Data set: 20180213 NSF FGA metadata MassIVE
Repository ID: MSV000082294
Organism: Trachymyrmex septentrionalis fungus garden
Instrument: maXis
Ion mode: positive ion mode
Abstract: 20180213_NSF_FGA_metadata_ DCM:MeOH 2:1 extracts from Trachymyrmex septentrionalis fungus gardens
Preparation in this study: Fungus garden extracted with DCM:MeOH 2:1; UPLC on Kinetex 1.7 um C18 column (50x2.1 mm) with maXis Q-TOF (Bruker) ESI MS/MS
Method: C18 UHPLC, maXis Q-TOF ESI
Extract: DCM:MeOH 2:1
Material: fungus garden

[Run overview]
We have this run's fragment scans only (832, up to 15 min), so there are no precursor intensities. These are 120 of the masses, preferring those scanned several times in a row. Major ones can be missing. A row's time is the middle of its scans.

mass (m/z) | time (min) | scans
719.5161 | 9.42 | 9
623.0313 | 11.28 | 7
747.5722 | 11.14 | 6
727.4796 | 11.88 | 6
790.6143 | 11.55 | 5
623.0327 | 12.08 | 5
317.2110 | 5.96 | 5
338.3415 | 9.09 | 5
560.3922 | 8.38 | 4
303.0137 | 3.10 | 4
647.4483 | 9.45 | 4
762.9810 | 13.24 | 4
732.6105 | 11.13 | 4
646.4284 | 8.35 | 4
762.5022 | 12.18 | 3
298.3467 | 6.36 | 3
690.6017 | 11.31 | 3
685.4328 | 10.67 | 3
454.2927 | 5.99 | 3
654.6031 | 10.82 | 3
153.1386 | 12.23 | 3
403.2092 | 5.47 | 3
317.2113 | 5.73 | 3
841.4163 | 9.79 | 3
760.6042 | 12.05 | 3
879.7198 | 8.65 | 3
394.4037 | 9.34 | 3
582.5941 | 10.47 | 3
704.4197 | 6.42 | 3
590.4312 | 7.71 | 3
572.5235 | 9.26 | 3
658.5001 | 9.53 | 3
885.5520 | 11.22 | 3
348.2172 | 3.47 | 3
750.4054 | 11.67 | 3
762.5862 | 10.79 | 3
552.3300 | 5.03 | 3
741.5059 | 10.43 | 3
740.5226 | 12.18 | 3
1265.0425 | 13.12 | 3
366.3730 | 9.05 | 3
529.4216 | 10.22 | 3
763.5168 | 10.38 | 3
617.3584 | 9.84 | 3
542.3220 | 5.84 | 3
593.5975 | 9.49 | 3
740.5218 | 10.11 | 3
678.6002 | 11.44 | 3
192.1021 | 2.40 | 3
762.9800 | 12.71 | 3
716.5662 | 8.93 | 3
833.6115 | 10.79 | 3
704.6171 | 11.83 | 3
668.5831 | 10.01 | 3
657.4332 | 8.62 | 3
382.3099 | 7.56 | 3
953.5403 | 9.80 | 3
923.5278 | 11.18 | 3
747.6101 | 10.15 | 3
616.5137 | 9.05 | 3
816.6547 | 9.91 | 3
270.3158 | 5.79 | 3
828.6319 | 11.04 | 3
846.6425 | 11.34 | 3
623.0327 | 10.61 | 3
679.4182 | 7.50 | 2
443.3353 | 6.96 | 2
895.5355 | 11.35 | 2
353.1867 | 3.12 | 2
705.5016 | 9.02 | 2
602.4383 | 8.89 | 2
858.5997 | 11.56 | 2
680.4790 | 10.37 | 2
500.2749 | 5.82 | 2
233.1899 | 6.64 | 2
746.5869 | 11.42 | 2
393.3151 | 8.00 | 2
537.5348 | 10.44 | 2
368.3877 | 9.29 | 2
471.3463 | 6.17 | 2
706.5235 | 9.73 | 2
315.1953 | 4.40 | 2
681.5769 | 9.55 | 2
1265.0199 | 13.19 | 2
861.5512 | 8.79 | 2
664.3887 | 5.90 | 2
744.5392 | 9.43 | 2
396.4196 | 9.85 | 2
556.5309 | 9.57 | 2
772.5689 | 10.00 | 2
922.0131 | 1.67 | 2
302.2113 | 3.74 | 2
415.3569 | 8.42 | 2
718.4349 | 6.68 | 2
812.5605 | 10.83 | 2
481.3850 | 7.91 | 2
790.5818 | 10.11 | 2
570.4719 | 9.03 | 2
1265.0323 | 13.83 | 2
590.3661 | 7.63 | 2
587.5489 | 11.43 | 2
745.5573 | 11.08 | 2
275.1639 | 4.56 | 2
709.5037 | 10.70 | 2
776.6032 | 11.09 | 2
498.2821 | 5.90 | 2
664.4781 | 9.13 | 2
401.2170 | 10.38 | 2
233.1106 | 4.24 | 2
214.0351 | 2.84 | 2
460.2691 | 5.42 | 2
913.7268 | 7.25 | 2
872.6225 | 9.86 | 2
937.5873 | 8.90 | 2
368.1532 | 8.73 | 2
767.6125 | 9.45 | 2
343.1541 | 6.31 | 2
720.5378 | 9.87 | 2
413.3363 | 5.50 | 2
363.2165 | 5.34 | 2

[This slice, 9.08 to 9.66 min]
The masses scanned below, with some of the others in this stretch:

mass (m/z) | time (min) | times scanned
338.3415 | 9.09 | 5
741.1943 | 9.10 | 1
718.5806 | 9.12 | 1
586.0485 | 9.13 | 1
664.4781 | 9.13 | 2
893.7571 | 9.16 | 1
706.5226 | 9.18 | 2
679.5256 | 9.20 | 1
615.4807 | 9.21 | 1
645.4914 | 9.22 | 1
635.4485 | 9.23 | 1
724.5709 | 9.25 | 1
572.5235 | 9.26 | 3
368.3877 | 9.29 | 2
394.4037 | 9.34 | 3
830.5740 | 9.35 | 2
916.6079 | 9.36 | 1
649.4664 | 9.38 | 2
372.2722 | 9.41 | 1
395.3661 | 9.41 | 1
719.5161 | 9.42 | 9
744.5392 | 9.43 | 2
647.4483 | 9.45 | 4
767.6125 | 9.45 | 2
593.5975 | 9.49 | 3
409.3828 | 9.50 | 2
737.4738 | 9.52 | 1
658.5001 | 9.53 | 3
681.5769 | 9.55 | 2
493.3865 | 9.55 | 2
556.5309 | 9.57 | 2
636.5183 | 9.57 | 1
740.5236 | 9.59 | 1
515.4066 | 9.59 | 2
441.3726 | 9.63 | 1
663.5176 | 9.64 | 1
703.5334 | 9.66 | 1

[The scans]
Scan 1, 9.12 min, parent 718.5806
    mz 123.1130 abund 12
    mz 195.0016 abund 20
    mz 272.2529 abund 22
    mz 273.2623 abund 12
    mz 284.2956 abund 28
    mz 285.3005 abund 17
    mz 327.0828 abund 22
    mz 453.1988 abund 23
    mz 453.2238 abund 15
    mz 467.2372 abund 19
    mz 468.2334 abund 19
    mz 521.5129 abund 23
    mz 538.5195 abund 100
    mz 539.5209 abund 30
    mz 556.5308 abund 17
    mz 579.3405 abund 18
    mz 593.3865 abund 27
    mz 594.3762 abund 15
C40H80NO9+; most likely C40H79NO9 as [M+H]+. No structure assigned.

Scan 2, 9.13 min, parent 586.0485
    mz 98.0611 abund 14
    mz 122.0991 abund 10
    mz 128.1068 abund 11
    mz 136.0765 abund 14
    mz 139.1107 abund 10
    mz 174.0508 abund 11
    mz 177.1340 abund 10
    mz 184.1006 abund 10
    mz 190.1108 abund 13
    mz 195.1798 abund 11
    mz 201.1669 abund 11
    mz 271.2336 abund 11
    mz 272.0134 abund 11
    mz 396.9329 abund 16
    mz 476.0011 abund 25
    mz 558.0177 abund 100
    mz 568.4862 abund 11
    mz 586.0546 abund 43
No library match. Formula: undetermined. Neutral losses: C2H4 to 558.0177. Fragments with one fitting formula: 136.0765 C8H10NO+, 98.0611 C5H8NO+.

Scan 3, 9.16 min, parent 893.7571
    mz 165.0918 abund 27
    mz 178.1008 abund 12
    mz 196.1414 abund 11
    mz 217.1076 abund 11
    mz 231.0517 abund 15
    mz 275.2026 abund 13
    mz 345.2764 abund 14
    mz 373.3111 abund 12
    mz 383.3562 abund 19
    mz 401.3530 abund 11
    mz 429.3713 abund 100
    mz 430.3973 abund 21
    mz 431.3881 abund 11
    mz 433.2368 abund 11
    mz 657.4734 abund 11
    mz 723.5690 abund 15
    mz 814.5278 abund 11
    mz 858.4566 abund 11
Ion formula probably C58H101O6+. Confidence 0.63. Class: Glycerolipids.
Peaks: 165.0918 C10H13O2+; 217.1076 C10H17O5+; 345.2764 C23H37O2+; 373.3111 C25H41O2+; 429.3713 C29H49O2+; 431.3881 C29H51O2+

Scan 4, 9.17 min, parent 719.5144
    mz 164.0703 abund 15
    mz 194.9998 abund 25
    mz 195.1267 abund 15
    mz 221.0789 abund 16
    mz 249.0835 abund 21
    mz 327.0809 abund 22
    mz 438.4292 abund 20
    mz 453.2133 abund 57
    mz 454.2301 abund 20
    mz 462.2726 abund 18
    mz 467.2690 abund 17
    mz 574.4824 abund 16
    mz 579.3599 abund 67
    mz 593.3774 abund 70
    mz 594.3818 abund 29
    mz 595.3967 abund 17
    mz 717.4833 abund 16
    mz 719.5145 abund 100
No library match. Formula: undetermined.

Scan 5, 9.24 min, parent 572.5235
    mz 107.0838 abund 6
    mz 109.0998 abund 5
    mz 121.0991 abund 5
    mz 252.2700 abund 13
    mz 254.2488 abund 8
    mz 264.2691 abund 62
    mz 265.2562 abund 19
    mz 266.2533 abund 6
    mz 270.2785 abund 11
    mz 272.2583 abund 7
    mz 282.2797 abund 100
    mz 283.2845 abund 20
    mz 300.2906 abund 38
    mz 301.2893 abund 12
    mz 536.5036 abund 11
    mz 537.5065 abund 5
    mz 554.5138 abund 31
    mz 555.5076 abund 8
The ion is C34H70NO5+. Confidence 1.00.
Peaks: 109.0998 C8H13+; 252.2700 C17H34N+; 254.2488 C16H32NO+; 264.2691 C18H34N+; 270.2785 C17H36NO+; 272.2583 C16H34NO2+; 282.2797 C18H36NO+; 300.2906 C18H38NO2+; 301.2893 C22H37+; 536.5036 C34H66NO3+; 554.5138 C34H68NO4+

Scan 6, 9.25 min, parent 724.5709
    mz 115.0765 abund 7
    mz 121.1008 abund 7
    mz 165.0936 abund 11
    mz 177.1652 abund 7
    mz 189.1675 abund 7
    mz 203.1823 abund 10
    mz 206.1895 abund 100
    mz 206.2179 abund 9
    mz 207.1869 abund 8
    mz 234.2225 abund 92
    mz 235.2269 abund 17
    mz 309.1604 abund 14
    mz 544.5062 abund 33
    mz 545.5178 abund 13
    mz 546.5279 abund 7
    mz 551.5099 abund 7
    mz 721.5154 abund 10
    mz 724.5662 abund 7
Likely the lipid HexCer 36:3;O2 (C42H77NO8, [M+H]+). Confidence 0.75.
Peaks: 121.1008 C9H13+; 206.1895 C14H24N+; 234.2225 C16H28N+; 309.1604 C24H21+; 544.5062 C36H66NO2+; 546.5279 C36H68NO2+; 724.5662 C42H78NO8+ precursor

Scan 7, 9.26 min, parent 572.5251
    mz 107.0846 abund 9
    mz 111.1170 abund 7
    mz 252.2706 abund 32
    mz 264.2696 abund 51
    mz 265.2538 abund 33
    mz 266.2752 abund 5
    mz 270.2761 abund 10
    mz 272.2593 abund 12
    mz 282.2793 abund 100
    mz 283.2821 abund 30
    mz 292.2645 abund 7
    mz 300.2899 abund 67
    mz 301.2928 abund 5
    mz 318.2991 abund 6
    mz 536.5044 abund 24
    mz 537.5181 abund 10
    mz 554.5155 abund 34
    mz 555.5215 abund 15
The ion is C34H70NO5+. Confidence 1.00.
Peaks: 107.0846 C8H11+; 111.1170 C8H15+; 264.2696 C18H34N+; 265.2538 C18H33O+; 272.2593 C16H34NO2+; 282.2793 C18H36NO+; 292.2645 C19H34NO+; 300.2899 C18H38NO2+; 318.2991 C18H40NO3+; 536.5044 C34H66NO3+; 554.5155 C34H68NO4+

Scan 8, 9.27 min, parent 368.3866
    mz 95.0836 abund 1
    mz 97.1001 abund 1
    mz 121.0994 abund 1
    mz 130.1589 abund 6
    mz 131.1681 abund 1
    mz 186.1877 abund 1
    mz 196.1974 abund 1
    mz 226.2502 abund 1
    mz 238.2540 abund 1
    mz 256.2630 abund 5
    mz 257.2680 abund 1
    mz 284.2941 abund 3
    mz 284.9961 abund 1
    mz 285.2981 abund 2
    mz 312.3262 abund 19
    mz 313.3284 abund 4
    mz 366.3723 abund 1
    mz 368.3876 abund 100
C24H50NO+; most likely C24H49NO as [M+H]+. No structure assigned. Confidence 0.93.
Peaks: 130.1589 C8H20N+; 238.2540 C16H32N+; 256.2630 C16H34NO+; 284.2941 C18H38NO+; 312.3262 C20H42NO+; 368.3876 C24H50NO+ precursor
Chance of each structure for C24H49NO [M+H]+: N,N-dibutylhexadecanamide, CCCCCCCCCCCCCCCC(=O)N(CCCC)CCCC (0.43); CCCCCCCCCCCCCCCC(=O)N(CC(C)C)CC(C)C (in silico) (0.08); something else (0.49)

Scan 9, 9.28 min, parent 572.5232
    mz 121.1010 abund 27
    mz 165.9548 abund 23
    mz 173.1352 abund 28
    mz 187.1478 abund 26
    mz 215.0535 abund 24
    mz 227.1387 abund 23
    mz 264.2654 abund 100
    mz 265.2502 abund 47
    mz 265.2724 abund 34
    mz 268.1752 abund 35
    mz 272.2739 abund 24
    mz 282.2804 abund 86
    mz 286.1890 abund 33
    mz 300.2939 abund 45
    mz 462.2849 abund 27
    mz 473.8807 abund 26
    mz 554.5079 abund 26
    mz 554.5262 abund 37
The ion is C34H70NO5+. Some main peaks are unassigned, so the spectrum may be mixed.

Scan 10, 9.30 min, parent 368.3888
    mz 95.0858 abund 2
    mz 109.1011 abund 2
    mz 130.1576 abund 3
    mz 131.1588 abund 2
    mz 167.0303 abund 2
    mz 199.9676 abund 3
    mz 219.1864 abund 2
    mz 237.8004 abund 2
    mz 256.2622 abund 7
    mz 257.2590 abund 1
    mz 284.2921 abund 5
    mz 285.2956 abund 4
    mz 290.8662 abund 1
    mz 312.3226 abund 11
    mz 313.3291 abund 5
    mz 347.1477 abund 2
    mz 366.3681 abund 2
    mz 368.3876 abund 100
Ion formula probably C24H50NO+.

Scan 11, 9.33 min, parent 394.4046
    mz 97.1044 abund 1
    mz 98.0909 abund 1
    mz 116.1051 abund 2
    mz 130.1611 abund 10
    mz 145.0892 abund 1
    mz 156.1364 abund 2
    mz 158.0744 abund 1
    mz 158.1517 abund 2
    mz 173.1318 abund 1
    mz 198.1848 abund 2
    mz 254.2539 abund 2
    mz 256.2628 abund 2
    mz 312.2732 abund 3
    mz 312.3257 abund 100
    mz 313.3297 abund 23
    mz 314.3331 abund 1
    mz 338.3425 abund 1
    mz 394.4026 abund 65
C26H52NO+; most likely C26H51NO as [M+H]+. No structure assigned. Confidence 0.92. Class: Fatty Acyls.
Peaks: 312.3257 C20H42NO+; 394.4026 C26H52NO+ precursor
Chance of each structure for C26H51NO [M+H]+: CCCCCCCCCCCCCCCCCCCC(=O)NC1CCCCC1 (in silico) (0.17); something else (0.83)

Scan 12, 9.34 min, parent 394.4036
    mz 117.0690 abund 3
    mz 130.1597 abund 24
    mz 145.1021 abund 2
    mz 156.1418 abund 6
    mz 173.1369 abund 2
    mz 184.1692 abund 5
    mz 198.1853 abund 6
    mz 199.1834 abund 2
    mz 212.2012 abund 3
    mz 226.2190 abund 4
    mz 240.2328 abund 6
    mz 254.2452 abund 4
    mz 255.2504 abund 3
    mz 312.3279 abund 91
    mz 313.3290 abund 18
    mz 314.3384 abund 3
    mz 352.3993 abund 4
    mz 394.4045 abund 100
Ion formula probably C26H52NO+. A better scan would help confirm this. Confidence 0.75.
Peaks: 130.1597 C8H20N+; 184.1692 C11H22NO+; 198.1853 C12H24NO+; 240.2328 C15H30NO+; 254.2452 C16H32NO+; 312.3279 C20H42NO+; 394.4045 C26H52NO+ precursor
Chance of each structure for C26H51NO [M+H]+: N-octyloctadec-9-enamide, CCCCCCCCC=CCCCCCCCC(=O)NCCCCCCCC (0.22); N-butyldocos-13-enamide, CCCCCCCCC=CCCCCCCCCCCCC(=O)NCCCC (0.07); N,N-dibutyloctadec-9-enamide, CCCCCCCCC=CCCCCCCCC(=O)N(CCCC)CCCC (0.05); something else (0.66)

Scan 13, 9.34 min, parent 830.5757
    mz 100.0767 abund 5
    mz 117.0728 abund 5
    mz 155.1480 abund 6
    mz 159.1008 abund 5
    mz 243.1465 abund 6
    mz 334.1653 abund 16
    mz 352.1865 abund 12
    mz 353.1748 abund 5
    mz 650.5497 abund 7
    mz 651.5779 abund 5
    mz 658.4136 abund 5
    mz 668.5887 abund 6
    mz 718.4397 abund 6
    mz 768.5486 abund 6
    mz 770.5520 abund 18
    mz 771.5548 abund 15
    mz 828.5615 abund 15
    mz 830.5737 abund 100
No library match. Formula: undetermined. Neutral losses: C2H4O2 to 770.5520. Fragments with one fitting formula: 100.0767 C5H10NO+.

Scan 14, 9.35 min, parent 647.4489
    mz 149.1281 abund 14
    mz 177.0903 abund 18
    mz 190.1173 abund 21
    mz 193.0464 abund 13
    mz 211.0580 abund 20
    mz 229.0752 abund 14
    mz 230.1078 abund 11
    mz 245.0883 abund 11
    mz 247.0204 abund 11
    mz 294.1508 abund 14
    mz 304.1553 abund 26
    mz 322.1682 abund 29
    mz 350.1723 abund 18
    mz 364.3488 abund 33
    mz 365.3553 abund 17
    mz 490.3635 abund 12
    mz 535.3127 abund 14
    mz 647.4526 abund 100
Ion formula probably C36H64NaO8+. A better scan would help confirm this.

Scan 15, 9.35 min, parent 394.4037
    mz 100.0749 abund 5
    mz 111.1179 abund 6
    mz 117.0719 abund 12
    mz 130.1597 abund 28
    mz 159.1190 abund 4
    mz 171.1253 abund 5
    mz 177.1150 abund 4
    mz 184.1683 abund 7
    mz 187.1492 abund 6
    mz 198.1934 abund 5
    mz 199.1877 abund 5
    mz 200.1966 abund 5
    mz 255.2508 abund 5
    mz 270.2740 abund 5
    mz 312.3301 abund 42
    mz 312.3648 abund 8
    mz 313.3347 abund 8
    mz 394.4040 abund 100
Ion formula probably C26H52NO+.

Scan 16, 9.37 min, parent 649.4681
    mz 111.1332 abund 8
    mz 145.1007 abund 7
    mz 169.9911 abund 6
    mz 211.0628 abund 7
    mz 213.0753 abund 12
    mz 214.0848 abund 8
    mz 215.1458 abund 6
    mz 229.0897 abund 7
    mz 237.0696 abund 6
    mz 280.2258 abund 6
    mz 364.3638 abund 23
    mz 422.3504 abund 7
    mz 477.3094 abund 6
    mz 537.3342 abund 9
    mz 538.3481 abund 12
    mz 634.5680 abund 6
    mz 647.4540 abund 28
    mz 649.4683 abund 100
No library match. Formula: undetermined. Fragments with one fitting formula: 145.1007 C11H13+.

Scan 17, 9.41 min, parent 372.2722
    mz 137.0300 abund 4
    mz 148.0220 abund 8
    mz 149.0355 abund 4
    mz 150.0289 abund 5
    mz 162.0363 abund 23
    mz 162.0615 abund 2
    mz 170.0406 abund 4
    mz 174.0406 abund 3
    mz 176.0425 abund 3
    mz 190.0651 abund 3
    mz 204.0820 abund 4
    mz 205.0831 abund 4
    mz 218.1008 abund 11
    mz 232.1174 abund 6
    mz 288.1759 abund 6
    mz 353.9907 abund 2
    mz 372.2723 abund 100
[M+H]+ of C24H37NS; probably 2-[(Z)-heptadec-8-enyl]-1,3-benzothiazole, CCCCCCCCC=CCCCCCCCc1nc2ccccc2s1 or a near isomer. Confidence 0.71. Class: Benzothiazoles. A better scan would help confirm this.
Peaks: 148.0220 C8H6NS+; 162.0363 C9H8NS+; 218.1008 C13H16NS+; 288.1759 C18H26NS+; 372.2723 C24H38NS+ precursor

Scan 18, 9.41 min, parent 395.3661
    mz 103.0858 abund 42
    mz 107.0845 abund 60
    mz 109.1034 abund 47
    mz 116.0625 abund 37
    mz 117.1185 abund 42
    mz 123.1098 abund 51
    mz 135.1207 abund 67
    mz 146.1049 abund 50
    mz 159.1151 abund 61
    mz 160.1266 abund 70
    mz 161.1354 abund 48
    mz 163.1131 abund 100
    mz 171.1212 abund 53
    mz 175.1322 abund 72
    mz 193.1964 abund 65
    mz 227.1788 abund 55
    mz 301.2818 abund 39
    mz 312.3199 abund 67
Ion formula probably C29H47+. This spectrum alone may not be enough to confirm it. Some main peaks are unassigned, so the spectrum may be mixed.

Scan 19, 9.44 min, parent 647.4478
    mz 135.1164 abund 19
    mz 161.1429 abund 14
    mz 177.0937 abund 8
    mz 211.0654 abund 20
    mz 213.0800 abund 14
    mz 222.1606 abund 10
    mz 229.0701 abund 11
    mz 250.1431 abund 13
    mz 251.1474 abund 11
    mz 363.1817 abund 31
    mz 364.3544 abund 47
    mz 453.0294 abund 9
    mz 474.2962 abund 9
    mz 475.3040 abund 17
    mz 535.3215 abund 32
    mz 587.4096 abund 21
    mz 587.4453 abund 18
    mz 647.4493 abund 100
Ion formula probably C36H64NaO8+. A better scan would help confirm this.

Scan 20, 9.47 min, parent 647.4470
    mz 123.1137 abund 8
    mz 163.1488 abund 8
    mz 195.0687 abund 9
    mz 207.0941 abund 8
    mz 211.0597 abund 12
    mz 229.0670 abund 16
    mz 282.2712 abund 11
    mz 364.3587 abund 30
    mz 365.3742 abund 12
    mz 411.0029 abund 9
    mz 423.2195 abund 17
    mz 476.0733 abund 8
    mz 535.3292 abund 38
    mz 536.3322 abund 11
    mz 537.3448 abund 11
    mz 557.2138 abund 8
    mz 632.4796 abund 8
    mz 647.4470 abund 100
Ion formula probably C36H64NaO8+. A better scan would help confirm this.

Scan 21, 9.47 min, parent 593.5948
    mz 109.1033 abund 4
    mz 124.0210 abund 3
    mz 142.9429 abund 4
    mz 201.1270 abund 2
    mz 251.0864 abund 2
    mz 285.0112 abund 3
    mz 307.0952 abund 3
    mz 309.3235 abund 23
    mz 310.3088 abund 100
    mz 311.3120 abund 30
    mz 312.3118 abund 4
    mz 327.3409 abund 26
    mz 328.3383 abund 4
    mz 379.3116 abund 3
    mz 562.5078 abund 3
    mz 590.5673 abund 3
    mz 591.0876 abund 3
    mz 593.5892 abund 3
C38H77N2O2+; most likely C38H76N2O2 as [M+H]+. No structure assigned. A better scan would help confirm this. Confidence 0.70.
Peaks: 309.3235 C20H41N2+; 310.3088 C20H40NO+
Chance of each structure for C38H76N2O2 [M+H]+: CCCCCCCCCCCCCCCCCC(=O)NCCNC(=O)CCCCCCCCCCCCCCCCC (0.27); CC(C)CCCCCCCCCCCCCCC(=O)NCCNC(=O)CCCCCCCCCCCCCCC(C)C (0.05); something else (0.68)

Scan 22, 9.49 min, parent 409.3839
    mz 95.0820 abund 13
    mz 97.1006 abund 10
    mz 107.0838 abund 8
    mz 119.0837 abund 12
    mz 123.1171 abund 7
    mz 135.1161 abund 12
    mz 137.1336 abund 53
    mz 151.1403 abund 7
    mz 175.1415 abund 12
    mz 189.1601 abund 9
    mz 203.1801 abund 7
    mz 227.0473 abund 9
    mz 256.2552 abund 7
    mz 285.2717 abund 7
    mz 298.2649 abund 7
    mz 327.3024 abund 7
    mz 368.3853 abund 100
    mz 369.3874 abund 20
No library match. Formula: undetermined. Fragments with one fitting formula: 123.1171 C9H15+, 97.1006 C7H13+.

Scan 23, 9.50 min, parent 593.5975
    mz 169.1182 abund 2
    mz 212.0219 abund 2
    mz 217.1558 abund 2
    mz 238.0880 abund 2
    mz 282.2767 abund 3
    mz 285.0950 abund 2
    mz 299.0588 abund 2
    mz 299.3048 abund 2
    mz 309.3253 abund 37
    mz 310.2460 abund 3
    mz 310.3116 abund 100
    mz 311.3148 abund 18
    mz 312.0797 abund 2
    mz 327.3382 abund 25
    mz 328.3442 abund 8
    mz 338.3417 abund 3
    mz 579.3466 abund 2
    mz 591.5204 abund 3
[M+H]+ of C38H76N2O2; probably CCCCCCCCCCCCCCCCCC(=O)NCCNC(=O)CCCCCCCCCCCCCCCCC or a near isomer. Confidence 0.74. Class: Fatty Acyls.
Peaks: 309.3253 C20H41N2+; 310.3116 C20H40NO+; 327.3382 C20H43N2O+

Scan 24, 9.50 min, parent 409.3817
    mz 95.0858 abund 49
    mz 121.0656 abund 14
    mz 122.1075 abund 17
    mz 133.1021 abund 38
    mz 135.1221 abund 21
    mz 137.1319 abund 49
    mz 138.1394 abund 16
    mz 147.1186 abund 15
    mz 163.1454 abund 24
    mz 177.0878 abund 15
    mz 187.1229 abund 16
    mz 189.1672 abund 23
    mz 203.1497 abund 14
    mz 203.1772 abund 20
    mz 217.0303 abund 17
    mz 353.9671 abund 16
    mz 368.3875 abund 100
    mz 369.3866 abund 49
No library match. Formula: undetermined. Fragments with one fitting formula: 137.1319 C10H17+, 133.1021 C10H13+, 121.0656 C8H9O+, 95.0858 C7H11+.

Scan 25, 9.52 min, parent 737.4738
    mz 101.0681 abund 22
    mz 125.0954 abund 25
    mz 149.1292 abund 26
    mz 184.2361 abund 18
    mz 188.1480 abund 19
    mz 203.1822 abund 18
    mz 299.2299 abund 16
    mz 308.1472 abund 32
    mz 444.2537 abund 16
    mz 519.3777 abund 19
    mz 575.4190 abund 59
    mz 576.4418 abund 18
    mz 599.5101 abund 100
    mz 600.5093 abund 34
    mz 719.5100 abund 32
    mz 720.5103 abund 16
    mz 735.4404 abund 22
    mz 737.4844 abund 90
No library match. Formula: undetermined. Neutral losses: C6H10O5 to 575.4190.

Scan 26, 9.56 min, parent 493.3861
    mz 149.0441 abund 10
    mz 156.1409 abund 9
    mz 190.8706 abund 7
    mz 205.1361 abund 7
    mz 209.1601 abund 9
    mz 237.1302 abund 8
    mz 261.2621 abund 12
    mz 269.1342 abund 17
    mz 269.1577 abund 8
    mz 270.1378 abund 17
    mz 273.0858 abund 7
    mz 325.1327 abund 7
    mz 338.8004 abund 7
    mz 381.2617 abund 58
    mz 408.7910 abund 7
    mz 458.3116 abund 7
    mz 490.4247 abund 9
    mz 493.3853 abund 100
Ion formula probably C28H54NaO5+. A better scan would help confirm this.

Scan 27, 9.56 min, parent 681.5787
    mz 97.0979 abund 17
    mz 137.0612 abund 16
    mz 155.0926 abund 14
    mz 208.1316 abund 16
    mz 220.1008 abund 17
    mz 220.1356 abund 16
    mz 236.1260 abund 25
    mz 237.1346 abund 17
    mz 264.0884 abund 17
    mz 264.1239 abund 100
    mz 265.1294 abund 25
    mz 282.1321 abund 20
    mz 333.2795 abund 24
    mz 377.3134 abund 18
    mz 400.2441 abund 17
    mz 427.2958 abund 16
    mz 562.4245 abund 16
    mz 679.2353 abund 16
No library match. Formula: undetermined.

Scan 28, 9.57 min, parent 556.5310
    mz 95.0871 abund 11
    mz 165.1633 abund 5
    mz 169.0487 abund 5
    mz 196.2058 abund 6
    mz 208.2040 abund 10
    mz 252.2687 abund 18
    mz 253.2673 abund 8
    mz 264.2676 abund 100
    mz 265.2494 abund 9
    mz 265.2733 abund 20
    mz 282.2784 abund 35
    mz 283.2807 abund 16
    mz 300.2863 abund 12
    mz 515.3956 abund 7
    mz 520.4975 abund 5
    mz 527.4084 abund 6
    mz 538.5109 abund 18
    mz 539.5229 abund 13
A weak lead: Cer 34:0;O3, C34H69NO4, [M+H]+. Confidence 0.55.
Peaks: 165.1633 C12H21+; 196.2058 C13H26N+; 208.2040 C14H26N+; 252.2687 C17H34N+; 264.2676 C18H34N+; 282.2784 C18H36NO+

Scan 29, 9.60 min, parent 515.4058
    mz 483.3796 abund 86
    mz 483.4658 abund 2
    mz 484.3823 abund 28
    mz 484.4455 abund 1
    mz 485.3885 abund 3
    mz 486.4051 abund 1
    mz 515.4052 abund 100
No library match. Tentative formulas, best first: C28H55N2O6+ 0.10. Neutral losses: CH4O to 483.3796.

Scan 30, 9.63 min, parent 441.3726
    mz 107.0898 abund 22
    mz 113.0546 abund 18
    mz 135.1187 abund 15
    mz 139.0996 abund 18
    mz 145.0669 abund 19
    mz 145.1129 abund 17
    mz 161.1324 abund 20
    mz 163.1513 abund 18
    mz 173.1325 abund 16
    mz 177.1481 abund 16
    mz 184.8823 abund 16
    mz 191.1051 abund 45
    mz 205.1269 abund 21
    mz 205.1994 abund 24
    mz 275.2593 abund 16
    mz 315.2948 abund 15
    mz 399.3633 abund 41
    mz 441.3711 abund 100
Ion formula probably C30H49O2+. Some main peaks are unassigned, so the spectrum may be mixed.

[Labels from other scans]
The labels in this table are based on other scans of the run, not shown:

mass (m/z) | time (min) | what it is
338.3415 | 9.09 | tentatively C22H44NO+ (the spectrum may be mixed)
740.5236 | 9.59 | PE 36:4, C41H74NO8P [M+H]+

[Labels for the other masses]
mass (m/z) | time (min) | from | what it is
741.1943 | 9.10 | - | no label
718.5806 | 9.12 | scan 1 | probably C40H79NO9 [M+H]+
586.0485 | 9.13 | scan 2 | no label
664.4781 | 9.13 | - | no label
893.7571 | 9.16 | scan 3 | tentatively C58H101O6+
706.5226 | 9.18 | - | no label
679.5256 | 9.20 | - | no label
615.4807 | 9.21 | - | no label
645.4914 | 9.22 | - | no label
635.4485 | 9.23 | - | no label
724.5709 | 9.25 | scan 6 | likely HexCer 36:3;O2, C42H77NO8 [M+H]+
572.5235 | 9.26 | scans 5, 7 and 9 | C34H70NO5+
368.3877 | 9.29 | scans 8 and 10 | probably C24H49NO [M+H]+
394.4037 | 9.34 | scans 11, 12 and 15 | probably C26H51NO [M+H]+
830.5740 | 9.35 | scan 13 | no label
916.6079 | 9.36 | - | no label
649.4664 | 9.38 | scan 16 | no label
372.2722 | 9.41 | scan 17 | likely 2-[(Z)-heptadec-8-enyl]-1,3-benzothiazole or an isomer, C24H37NS [M+H]+, usually a lab contaminant
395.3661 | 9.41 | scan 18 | tentatively C29H47+ (the spectrum may be mixed)
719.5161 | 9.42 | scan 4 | no label
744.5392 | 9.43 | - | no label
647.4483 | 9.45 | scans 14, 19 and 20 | tentatively C36H64NaO8+
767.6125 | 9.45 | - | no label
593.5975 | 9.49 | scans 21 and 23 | likely CCCCCCCCCCCCCCCCCC(=O)NCCNC(=O)CCCCCCCCCCCCCCCCC or an isomer, C38H76N2O2 [M+H]+, usually a lab contaminant
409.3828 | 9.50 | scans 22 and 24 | no label
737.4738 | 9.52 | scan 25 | no label
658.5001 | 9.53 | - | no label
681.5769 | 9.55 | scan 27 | no label
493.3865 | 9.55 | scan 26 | tentatively C28H54NaO5+
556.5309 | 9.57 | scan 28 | tentatively Cer 34:0;O3, C34H69NO4 [M+H]+
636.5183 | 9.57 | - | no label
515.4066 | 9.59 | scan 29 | no label
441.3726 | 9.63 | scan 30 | tentatively C30H49O2+ (the spectrum may be mixed)
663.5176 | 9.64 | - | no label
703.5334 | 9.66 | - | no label